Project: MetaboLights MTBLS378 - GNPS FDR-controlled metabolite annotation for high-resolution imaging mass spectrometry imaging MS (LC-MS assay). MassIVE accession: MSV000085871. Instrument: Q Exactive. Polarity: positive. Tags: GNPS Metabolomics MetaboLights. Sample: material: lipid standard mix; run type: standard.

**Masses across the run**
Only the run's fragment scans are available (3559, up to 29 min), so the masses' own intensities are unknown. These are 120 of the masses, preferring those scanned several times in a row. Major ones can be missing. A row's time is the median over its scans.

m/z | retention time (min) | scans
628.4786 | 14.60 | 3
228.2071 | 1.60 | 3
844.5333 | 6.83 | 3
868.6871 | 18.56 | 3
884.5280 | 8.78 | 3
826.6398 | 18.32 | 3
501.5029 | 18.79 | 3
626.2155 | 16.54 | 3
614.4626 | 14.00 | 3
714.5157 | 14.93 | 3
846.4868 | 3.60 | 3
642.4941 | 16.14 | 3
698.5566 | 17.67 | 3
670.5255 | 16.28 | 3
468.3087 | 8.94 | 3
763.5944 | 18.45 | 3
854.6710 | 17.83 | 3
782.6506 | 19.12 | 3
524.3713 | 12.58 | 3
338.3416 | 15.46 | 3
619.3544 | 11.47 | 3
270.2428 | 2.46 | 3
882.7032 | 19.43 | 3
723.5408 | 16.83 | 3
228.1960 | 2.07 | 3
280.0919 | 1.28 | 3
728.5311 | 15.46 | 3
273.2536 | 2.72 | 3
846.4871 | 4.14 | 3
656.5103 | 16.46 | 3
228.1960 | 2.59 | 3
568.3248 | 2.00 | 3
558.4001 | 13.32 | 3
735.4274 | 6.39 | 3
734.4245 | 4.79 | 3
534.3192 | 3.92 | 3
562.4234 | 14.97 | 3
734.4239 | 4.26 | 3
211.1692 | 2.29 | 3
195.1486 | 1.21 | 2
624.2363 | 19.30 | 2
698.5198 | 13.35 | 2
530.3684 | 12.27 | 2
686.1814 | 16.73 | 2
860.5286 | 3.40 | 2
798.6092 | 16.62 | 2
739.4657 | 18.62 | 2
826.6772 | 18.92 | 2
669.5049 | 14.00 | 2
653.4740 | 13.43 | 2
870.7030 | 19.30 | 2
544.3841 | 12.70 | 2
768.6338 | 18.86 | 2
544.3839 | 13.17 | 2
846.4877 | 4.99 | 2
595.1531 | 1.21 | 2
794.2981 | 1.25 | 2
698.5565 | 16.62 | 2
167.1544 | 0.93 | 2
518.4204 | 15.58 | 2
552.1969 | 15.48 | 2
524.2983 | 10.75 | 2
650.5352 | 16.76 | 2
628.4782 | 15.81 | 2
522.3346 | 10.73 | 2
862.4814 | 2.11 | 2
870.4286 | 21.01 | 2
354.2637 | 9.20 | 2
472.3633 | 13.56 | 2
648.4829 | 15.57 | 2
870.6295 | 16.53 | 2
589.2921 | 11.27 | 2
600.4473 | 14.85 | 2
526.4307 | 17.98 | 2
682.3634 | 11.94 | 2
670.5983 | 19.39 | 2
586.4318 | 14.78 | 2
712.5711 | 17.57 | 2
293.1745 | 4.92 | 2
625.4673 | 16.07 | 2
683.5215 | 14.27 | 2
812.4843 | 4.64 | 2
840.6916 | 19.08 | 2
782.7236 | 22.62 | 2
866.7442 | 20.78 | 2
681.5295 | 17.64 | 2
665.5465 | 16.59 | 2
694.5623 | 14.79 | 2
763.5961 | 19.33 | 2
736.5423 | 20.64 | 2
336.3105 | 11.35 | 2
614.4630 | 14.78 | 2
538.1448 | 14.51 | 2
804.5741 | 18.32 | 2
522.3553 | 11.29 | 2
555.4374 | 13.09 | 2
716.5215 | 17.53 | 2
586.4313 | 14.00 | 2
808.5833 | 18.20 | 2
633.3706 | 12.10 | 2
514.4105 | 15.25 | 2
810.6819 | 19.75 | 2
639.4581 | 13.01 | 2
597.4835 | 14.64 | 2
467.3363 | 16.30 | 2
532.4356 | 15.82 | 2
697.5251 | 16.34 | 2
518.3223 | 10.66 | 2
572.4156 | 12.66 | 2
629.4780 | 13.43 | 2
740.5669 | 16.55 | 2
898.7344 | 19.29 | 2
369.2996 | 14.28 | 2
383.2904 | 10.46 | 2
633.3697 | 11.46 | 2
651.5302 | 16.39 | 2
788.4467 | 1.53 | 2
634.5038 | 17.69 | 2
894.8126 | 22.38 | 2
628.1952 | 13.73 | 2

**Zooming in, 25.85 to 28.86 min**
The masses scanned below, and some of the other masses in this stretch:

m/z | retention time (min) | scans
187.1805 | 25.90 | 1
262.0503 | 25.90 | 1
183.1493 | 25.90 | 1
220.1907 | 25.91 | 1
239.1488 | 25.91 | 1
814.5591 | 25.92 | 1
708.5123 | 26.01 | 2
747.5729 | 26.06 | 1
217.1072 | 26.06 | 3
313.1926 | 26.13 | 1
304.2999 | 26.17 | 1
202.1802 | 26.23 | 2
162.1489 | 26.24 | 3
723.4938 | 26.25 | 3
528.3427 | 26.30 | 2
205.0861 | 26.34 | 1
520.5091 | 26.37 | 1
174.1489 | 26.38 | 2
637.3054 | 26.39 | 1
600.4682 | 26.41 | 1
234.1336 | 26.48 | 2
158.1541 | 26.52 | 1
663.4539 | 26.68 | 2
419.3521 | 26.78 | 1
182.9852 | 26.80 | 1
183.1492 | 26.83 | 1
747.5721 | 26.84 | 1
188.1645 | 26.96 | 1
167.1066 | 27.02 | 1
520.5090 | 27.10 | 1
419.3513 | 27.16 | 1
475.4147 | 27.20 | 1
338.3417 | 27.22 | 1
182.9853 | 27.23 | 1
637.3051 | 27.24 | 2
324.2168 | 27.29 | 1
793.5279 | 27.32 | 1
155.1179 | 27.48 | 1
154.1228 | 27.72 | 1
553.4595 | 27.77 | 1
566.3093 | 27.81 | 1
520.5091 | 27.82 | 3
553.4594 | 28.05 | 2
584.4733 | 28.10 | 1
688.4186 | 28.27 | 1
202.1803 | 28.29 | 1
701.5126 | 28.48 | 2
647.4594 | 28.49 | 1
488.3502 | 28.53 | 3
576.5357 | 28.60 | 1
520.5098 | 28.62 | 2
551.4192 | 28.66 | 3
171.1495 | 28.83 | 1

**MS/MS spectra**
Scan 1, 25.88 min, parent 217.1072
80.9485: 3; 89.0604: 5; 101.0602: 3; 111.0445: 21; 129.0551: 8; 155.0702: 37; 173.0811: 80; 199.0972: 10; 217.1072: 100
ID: Likely formula C10H16O5 ([M+H]+, ion C10H17O5+). A better scan would help confirm this.
Peak assignments:
217.1072: C10H17O5+ precursor
199.0972: C10H15O4+ (loss of H2O)
173.0811: C8H13O4+ (loss of C2H4O)
155.0702: C8H11O3+ (loss of C2H6O2)
129.0551: C6H9O3+ (loss of C4H8O2)
111.0445: C6H7O2+ (loss of C4H10O3)
89.0604: C4H9O2+ (loss of C6H8O3)
Candidates, with the chance of each:
Lactone G (AA-DEG), O=C1CCCCC(=O)OCCOCCO1 as [M+H]+ 0.23
bis(2-hydroxyethyl) hexanedioate, O=C(CCCCC(=O)OCCO)OCCO as [M+H-H2O]+ 0.04
none of these 0.73

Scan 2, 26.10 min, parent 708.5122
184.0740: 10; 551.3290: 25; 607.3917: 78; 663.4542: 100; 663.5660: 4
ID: Neutral losses: C2H7N to 663.4542. Formula candidates: C44H71NO4P+ 0.15. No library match.

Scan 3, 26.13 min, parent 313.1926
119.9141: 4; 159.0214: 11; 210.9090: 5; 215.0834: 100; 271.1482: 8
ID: Likely formula C17H29O3P ([M+H]+, ion C17H30O3P+). Class: Benzene and substituted derivatives.
Peak assignments:
215.0834: C10H16O3P+ (loss of C7H14)
159.0214: C6H8O3P+ (loss of C11H22)

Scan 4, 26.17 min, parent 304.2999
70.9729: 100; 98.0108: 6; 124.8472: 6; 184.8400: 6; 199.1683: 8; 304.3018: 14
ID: Best ion formula, uncertain: C21H38N+. Much of the strong signal is not assigned to this ion.

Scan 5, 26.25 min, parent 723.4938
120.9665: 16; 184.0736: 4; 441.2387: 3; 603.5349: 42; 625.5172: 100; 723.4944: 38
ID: Likely formula C39H73O8P ([M+Na]+, ion C39H73NaO8P+).
Peak assignments:
723.4944: C39H73NaO8P+ precursor
625.5172: C39H70NaO4+ (loss of H3PO4)
603.5349: C37H72NaO4+ (loss of C2HO4P)

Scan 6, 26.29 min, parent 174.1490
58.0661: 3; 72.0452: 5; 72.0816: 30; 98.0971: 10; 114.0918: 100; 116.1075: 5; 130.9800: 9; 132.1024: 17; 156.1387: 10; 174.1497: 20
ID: Likely formula C9H19NO2 ([M+H]+, ion C9H20NO2+).
Peak assignments:
174.1497: C9H20NO2+ precursor
156.1387: C9H18NO+ (loss of H2O)
132.1024: C6H14NO2+ (loss of C3H6)
116.1075: C6H14NO+ (loss of C3H6O)
114.0918: C6H12NO+ (loss of C3H8O)
98.0971: C6H12N+ (loss of C3H8O2)
72.0816: C4H10N+ (loss of C5H10O2)
72.0452: C3H6NO+ (loss of C6H14O)
Candidates for C9H19NO2 [M+H]+, with the chance of each:
CC(=O)CC(C)NC(C)(C)CO (in silico) 0.14
none of these 0.86

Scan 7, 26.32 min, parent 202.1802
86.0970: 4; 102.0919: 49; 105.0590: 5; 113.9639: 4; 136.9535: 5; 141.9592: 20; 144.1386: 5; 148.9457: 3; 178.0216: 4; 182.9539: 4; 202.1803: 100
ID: The ion is C11H24NO2+.
Peak assignments:
202.1803: C11H24NO2+ precursor
144.1386: C8H18NO+ (loss of C3H6O)
102.0919: C5H12NO+ (loss of C6H12O)
86.0970: C5H12N+ (loss of C6H12O2)
Candidates, with the chance of each:
Cyclohexyl isovalerate, CC(C)CC(=O)OC1CCCCC1 as [M+NH4]+ 0.18
4-Hydroxy-1-(2-hydroxyethyl)-2,2,6,6-tetramethylpiperidine, CC1(C)CC(O)CC(C)(C)N1CCO as [M+H]+ 0.04
2-Hexenyl 2-methylbutyrate, CCCC=CCOC(=O)C(C)CC as [M+NH4]+ 0.03
none of these 0.75

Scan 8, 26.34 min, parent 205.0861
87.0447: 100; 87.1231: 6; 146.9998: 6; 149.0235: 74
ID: The ion is C12H13O3+.
Peak assignments:
149.0235: C8H5O3+ (loss of C4H8)
87.0447: C4H7O2+ (loss of C8H6O)

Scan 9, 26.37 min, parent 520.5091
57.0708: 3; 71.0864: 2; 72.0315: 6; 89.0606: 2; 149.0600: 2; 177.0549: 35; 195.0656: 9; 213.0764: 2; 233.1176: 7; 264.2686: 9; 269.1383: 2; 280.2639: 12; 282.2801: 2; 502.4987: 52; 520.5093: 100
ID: Likely formula C34H67NO3 ([M+H-H2O]+, ion C34H66NO2+). A better scan would help confirm this.
Peak assignments:
520.5093: C34H66NO2+ precursor
502.4987: C34H64NO+ (loss of H2O)
280.2639: C18H34NO+
264.2686: C18H34N+
57.0708: C4H9+

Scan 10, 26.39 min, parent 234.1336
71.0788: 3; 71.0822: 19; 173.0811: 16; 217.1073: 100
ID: Lactone G (AA-DEG), O=C1CCCCC(=O)OCCOCCO1 or a close isomer (C10H16O5, [M+NH4]+).
Peak assignments:
217.1073: C10H17O5+ (loss of NH3)
173.0811: C8H13O4+ (loss of C2H7NO)
Candidates for C10H16O5 [M+NH4]+, with the chance of each:
Lactone G (AA-DEG), O=C1CCCCC(=O)OCCOCCO1 0.45
none of these 0.55

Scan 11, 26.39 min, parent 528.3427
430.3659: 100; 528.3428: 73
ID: [M+Na]+ of CerP 26:1;O2, C26H52NO6P.
Peak assignments:
528.3428: C26H52NNaO6P+ precursor
430.3659: C26H49NNaO2+ (loss of H3PO4)

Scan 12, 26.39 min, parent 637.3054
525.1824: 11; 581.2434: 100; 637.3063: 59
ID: Best ion formula, uncertain: C33H51O8P2+. Another ion of the same compound would help confirm this.
Peak assignments:
637.3063: C33H51O8P2+ precursor
581.2434: C29H43O8P2+ (loss of C4H8)
525.1824: C25H35O8P2+ (loss of C8H16)

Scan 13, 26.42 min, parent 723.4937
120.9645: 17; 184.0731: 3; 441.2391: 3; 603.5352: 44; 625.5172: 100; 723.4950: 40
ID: Likely formula C39H73O8P ([M+Na]+, ion C39H73NaO8P+).
Peak assignments:
723.4950: C39H73NaO8P+ precursor
625.5172: C39H70NaO4+ (loss of H3PO4)
603.5352: C37H72NaO4+ (loss of C2HO4P)

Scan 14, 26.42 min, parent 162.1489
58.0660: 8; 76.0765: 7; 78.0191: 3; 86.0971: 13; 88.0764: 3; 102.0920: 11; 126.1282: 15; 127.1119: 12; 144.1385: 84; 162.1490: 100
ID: The ion is C8H20NO2+.
Peak assignments:
162.1490: C8H20NO2+ precursor
144.1385: C8H18NO+ (loss of H2O)
127.1119: C8H15O+ (loss of H2O + NH3)
126.1282: C8H16N+ (loss of 2 H2O)
102.0920: C5H12NO+ (loss of C3H8O)
86.0971: C5H12N+ (loss of C3H8O2)
76.0765: C3H10NO+ (loss of C5H10O)
58.0660: C3H8N+ (loss of C5H12O2)

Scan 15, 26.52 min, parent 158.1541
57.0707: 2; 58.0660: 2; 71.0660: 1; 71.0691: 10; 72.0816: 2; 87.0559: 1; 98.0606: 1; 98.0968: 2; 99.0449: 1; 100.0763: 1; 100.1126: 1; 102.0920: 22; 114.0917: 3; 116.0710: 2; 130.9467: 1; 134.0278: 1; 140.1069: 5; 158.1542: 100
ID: Likely formula C9H19NO ([M+H]+, ion C9H20NO+).
Peak assignments:
158.1542: C9H20NO+ precursor
114.0917: C6H12NO+ (loss of C3H8)
102.0920: C5H12NO+ (loss of C4H8)
100.1126: C6H14N+ (loss of C3H6O)
100.0763: C5H10NO+ (loss of C4H10)
98.0968: C6H12N+ (loss of C3H8O)
72.0816: C4H10N+ (loss of C5H10O)
58.0660: C3H8N+ (loss of C6H12O)
57.0707: C4H9+ (loss of C5H11NO)

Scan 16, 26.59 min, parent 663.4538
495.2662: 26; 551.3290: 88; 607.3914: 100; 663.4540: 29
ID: [M+H]+ of C42H63O4P, probably Tris(2,4-di-tert-butylphenyl)phosphate, CC(C)(C)c1ccc(OP(=O)(Oc2ccc(C(C)(C)C)cc2C(C)(C)C)Oc2ccc(C(C)(C)C)cc2C(C)(C)C)c(C(C)(C)C)c1. Class: Organic phosphoric acids and derivatives.
Peak assignments:
663.4540: C42H64O4P+ precursor
607.3914: C38H56O4P+ (loss of C4H8)
551.3290: C34H48O4P+ (loss of C8H16)
495.2662: C30H40O4P+ (loss of C12H24)
Candidates for C42H63O4P [M+H]+, with the chance of each:
Tris(2,4-di-tert-butylphenyl)phosphate, CC(C)(C)c1ccc(OP(=O)(Oc2ccc(C(C)(C)C)cc2C(C)(C)C)Oc2ccc(C(C)(C)C)cc2C(C)(C)C)c(C(C)(C)C)c1 0.78
none of these 0.22

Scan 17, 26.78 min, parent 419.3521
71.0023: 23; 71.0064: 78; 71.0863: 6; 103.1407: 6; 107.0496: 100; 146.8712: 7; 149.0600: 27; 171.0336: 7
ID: Best ion formula, uncertain: C27H47O3+.
Peak assignments:
149.0600: C9H9O2+
107.0496: C7H7O+
71.0863: C5H11+
Candidates for C27H46O3 [M+H]+, with the chance of each:
octadecyl 3-(4-hydroxyphenyl)propanoate, CCCCCCCCCCCCCCCCCCOC(=O)CCc1ccc(O)cc1 0.24
3-(4-hydroxyphenyl)propyl octadecanoate, CCCCCCCCCCCCCCCCCC(=O)OCCCc1ccc(O)cc1 0.12
21-(4-hydroxyphenyl)henicosanoic acid, O=C(O)CCCCCCCCCCCCCCCCCCCCc1ccc(O)cc1 0.09
3-(4-octadecoxyphenyl)propanoic acid, CCCCCCCCCCCCCCCCCCOc1ccc(CCC(=O)O)cc1 0.08
nonadecyl 2-(4-hydroxyphenyl)acetate, CCCCCCCCCCCCCCCCCCCOC(=O)Cc1ccc(O)cc1 0.06
none of these 0.41

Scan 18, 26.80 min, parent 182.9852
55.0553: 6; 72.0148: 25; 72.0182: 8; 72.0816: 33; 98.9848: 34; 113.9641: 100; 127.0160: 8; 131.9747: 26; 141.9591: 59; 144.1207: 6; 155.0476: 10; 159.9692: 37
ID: Reads as inorganic or metal-containing ion.

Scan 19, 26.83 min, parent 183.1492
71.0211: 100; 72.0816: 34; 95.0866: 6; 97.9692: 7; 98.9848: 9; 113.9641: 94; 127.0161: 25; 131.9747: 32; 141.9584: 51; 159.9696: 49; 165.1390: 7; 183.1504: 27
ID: Best ion formula, uncertain: C10H19N2O+. The call may need more than this one scan. Much of the strong signal is not assigned to this ion.

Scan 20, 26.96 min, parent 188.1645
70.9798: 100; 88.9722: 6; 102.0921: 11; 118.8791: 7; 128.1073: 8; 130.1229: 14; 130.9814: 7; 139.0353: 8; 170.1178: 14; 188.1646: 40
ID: Best ion formula, uncertain: C10H22NO2+. Another ion of the same compound would help confirm this. Much of the strong signal is not assigned to this ion.

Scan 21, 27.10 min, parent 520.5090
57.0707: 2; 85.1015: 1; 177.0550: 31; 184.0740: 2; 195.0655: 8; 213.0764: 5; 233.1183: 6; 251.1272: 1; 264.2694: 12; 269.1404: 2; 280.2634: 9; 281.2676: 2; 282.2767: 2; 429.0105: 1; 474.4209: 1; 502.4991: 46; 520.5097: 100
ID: Best ion formula, uncertain: C34H66NO2+. Another ion of the same compound would help confirm this.
Peak assignments:
520.5097: C34H66NO2+ precursor
502.4991: C34H64NO+ (loss of H2O)
280.2634: C18H34NO+
264.2694: C18H34N+

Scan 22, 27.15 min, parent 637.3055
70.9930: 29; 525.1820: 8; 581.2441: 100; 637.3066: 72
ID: Best ion formula, uncertain: C37H43FN2NaO5+.
Peak assignments:
637.3066: C37H43FN2NaO5+ precursor
581.2441: C33H35FN2NaO5+ (loss of C4H8)
525.1820: C29H27FN2NaO5+ (loss of C8H16)
70.9930: C3FO+
Candidates for C37H43FN2O5 [M+Na]+, with the chance of each:
CC(C)c1c(C(=O)Nc2ccccc2)c(-c2ccccc2)c(-c2ccc(F)cc2)n1CCC(O)CC(O)CC(=O)OC(C)(C)C 0.43
none of these 0.57

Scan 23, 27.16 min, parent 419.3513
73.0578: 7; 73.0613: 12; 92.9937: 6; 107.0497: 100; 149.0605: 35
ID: Best ion formula, uncertain: C27H47O3+.
Peak assignments:
149.0605: C9H9O2+
107.0497: C7H7O+
Candidates for C27H46O3 [M+H]+, with the chance of each:
octadecyl 3-(4-hydroxyphenyl)propanoate, CCCCCCCCCCCCCCCCCCOC(=O)CCc1ccc(O)cc1 0.24
21-(4-hydroxyphenyl)henicosanoic acid, O=C(O)CCCCCCCCCCCCCCCCCCCCc1ccc(O)cc1 0.06
3-(4-hydroxyphenyl)propyl octadecanoate, CCCCCCCCCCCCCCCCCC(=O)OCCCc1ccc(O)cc1 0.05
methyl 2-(4-octadecoxyphenyl)acetate, CCCCCCCCCCCCCCCCCCOc1ccc(CC(=O)OC)cc1 0.04
none of these 0.61

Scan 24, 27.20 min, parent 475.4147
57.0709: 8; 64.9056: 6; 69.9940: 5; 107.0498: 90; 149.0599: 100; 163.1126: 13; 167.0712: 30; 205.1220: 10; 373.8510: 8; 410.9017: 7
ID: Likely octadecyl 3-(3-tert-butyl-4-hydroxyphenyl)propanoate, CCCCCCCCCCCCCCCCCCOC(=O)CCc1ccc(O)c(C(C)(C)C)c1 or a close isomer (C31H54O3, [M+H]+).
Peak assignments:
205.1220: C13H17O2+
167.0712: C9H11O3+
163.1126: C11H15O+
149.0599: C9H9O2+
107.0498: C7H7O+
57.0709: C4H9+

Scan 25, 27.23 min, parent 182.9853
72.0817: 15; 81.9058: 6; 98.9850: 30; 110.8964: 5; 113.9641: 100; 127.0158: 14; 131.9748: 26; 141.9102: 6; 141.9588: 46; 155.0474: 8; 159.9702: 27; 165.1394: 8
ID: Reads as inorganic or metal-containing ion.

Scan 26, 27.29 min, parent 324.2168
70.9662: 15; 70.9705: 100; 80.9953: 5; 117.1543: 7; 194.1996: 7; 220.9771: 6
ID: Best ion formula, uncertain: C18H30NO4+. Much of the strong signal is not assigned to this ion.

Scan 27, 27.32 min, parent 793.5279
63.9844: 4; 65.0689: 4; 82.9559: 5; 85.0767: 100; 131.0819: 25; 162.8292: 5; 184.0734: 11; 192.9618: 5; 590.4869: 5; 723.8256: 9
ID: By mass alone: 131.0819 C5H11N2O2+, 85.0767 C4H9N2+. No confident formula. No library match.

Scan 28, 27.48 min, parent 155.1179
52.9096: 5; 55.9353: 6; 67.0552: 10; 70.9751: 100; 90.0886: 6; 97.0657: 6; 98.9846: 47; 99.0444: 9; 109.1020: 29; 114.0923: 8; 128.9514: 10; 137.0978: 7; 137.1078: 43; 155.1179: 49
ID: Best ion formula, uncertain: C8H15N2O+.

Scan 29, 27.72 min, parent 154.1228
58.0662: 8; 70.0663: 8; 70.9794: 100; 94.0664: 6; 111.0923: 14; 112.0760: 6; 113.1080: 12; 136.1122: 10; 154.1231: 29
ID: The ion is C9H16NO+. Much of the strong signal is not assigned to this ion.

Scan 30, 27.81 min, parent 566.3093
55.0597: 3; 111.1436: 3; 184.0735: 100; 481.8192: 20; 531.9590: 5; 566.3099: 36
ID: Formula candidates: C31H45NNaO7+ 0.10. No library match.

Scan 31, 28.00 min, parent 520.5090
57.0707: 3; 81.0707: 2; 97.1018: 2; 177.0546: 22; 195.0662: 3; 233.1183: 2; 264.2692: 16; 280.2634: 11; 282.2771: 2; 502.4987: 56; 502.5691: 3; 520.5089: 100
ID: Likely formula C34H67NO3 ([M+H-H2O]+, ion C34H66NO2+).
Peak assignments:
520.5089: C34H66NO2+ precursor
502.4987: C34H64NO+ (loss of H2O)
280.2634: C18H34NO+
264.2692: C18H34N+
57.0707: C4H9+

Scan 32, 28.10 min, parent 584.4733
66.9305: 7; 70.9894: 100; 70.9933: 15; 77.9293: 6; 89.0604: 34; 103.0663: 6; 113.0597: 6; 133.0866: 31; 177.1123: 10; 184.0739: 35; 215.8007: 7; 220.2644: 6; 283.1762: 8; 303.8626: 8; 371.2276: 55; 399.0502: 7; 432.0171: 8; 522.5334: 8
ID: By mass alone: 133.0866 C6H13O3+, 113.0597 C6H9O2+, 89.0604 C4H9O2+. No confident formula. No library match.

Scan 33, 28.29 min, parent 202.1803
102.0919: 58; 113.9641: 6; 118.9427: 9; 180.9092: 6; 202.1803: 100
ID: Likely formula C11H23NO2 ([M+H]+, ion C11H24NO2+).
Peak assignments:
202.1803: C11H24NO2+ precursor
102.0919: C5H12NO+ (loss of C6H12O)
Candidates for C11H23NO2 [M+H]+, with the chance of each:
4-Hydroxy-1-(2-hydroxyethyl)-2,2,6,6-tetramethylpiperidine, CC1(C)CC(O)CC(C)(C)N1CCO 0.13
none of these 0.87

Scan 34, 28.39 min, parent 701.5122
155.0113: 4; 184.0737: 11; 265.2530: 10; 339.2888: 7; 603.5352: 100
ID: Likely formula C39H73O8P ([M+H]+, ion C39H74O8P+). Class: Glycerophospholipids.
Peak assignments:
603.5352: C39H71O4+ (loss of H3PO4)
339.2888: C21H39O3+
265.2530: C18H33O+

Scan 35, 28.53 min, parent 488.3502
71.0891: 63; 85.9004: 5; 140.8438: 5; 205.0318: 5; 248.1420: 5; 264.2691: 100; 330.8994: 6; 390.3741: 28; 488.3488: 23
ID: Likely the lipid CerP 26:1;O2 (C26H52NO6P, [M+H-H2O]+).
Peak assignments:
488.3488: C26H51NO5P+ precursor
390.3741: C26H48NO+ (loss of H3PO4)
264.2691: C18H34N+
248.1420: C11H23NO3P+

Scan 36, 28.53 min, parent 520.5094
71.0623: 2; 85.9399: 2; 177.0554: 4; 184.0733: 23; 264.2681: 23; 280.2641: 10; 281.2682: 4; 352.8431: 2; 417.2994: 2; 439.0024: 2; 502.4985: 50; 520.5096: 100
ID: The fragments point to ceramide: Cer 18:1;O2/16:0, C34H67NO3, [M+H-H2O]+.
Peak assignments:
520.5096: C34H66NO2+ precursor
502.4985: C34H64NO+ (loss of H2O)
280.2641: C18H34NO+
264.2681: C18H34N+

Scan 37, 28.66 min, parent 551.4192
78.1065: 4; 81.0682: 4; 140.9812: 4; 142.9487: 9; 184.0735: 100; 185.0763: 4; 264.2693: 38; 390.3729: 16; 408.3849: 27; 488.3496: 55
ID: Best ion formula, uncertain: C28H60N2O6P+.
Peak assignments:
488.3496: C26H51NO5P+
408.3849: C26H50NO2+
390.3729: C26H48NO+
264.2693: C18H34N+
Candidates for C28H56NO6P [M+NH4]+, with the chance of each:
CCCCCCCCCCCCCC=CC(O)C(COP(=O)(O)OCC)NC(=O)CCCCCCC (in silico) 0.09
none of these 0.91

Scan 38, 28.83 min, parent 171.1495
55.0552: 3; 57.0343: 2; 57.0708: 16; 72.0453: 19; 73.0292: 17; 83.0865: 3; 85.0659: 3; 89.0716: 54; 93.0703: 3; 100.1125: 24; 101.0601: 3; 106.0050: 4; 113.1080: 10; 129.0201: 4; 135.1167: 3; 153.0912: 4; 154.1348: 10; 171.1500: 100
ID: Likely formula C9H18N2O ([M+H]+, ion C9H19N2O+).
Peak assignments:
171.1500: C9H19N2O+ precursor
113.1080: C6H13N2+ (loss of C3H6O)
100.1125: C6H14N+ (loss of C3H5NO)
93.0703: C7H9+
89.0716: C3H9N2O+ (loss of C6H10)
85.0659: C5H9O+ (loss of C4H10N2)
83.0865: C6H11+ (loss of C3H8N2O)
72.0453: C3H6NO+ (loss of C6H13N)
57.0708: C4H9+ (loss of C5H10N2O)
57.0343: C3H5O+ (loss of C6H14N2)
55.0552: C4H7+ (loss of C5H12N2O)

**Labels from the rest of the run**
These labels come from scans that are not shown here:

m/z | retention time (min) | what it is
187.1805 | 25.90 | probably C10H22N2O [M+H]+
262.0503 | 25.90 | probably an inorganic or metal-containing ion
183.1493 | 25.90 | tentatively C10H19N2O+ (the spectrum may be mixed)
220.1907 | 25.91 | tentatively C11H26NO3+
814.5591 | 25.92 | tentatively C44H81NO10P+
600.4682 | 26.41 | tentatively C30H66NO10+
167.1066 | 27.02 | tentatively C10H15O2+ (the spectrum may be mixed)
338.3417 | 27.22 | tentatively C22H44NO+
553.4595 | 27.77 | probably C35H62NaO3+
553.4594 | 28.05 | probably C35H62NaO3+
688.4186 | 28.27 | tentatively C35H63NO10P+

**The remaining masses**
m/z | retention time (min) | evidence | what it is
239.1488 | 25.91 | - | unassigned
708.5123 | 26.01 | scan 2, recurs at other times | unassigned (perhaps background, or a peak's tail)
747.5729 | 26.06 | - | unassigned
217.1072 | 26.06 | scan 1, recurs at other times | probably C10H16O5 [M+H]+ (perhaps background, or a peak's tail)
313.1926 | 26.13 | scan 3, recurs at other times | probably C17H29O3P [M+H]+ (perhaps background, or a peak's tail)
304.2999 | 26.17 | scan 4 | tentatively C21H38N+ (the spectrum may be mixed)
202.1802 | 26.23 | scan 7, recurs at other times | C11H24NO2+ (perhaps background, or a peak's tail)
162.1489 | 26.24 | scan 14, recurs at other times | C8H20NO2+ (perhaps background, or a peak's tail)
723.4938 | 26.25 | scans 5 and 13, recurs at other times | probably C39H73O8P [M+Na]+ (perhaps background, or a peak's tail)
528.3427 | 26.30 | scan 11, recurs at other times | CerP 26:1;O2, C26H52NO6P [M+Na]+ (perhaps background, or a peak's tail)
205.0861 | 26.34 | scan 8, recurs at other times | C12H13O3+ (perhaps background, or a peak's tail)
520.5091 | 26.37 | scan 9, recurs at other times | probably C34H67NO3 [M+H-H2O]+ (perhaps background, or a peak's tail)
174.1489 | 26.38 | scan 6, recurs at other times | probably C9H19NO2 [M+H]+ (perhaps background, or a peak's tail)
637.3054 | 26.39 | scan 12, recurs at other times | tentatively C33H51O8P2+ (perhaps background, or a peak's tail)
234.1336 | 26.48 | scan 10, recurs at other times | Lactone G (AA-DEG) or an isomer, C10H16O5 [M+NH4]+, usually a lab contaminant (perhaps background, or a peak's tail)
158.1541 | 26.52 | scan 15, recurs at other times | probably C9H19NO [M+H]+ (perhaps background, or a peak's tail)
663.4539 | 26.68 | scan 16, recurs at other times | likely Tris(2,4-di-tert-butylphenyl)phosphate, C42H63O4P [M+H]+, usually a lab contaminant (perhaps background, or a peak's tail)
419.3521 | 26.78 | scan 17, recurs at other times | tentatively C27H47O3+ (perhaps background, or a peak's tail)
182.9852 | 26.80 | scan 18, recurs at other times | probably an inorganic or metal-containing ion (perhaps background, or a peak's tail)
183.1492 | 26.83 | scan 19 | tentatively C10H19N2O+ (the spectrum may be mixed)
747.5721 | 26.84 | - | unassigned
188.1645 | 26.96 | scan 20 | tentatively C10H22NO2+ (the spectrum may be mixed)
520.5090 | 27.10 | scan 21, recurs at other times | tentatively C34H66NO2+ (perhaps background, or a peak's tail)
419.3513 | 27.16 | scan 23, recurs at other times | tentatively C27H47O3+ (perhaps background, or a peak's tail)
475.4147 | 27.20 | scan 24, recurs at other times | likely octadecyl 3-(3-tert-butyl-4-hydroxyphenyl)propanoate or an isomer, C31H54O3 [M+H]+, usually a lab contaminant (perhaps background, or a peak's tail)
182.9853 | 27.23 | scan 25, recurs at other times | probably an inorganic or metal-containing ion (perhaps background, or a peak's tail)
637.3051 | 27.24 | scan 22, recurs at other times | tentatively C37H43FN2NaO5+ (perhaps background, or a peak's tail)
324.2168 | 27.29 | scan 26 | tentatively C18H30NO4+ (the spectrum may be mixed)
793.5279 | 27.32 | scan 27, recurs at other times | unassigned (perhaps background, or a peak's tail)
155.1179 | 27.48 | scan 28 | tentatively C8H15N2O+
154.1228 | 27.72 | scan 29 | probably C9H16NO+ (the spectrum may be mixed)
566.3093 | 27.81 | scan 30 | unassigned
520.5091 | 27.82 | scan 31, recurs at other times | probably C34H67NO3 [M+H-H2O]+ (perhaps background, or a peak's tail)
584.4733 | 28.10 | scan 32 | unassigned
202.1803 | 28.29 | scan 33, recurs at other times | probably C11H23NO2 [M+H]+ (perhaps background, or a peak's tail)
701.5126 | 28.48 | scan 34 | probably C39H73O8P [M+H]+
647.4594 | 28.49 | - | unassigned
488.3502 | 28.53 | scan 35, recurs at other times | likely CerP 26:1;O2, C26H52NO6P [M+H-H2O]+, often an added standard (perhaps background, or a peak's tail)
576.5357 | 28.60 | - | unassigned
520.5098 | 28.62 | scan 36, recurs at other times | Cer 18:1;O2/16:0, C34H67NO3 [M+H-H2O]+ (perhaps background, or a peak's tail)
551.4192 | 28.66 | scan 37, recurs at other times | tentatively C28H60N2O6P+ (perhaps background, or a peak's tail)
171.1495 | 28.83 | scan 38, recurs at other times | probably C9H18N2O [M+H]+ (perhaps background, or a peak's tail)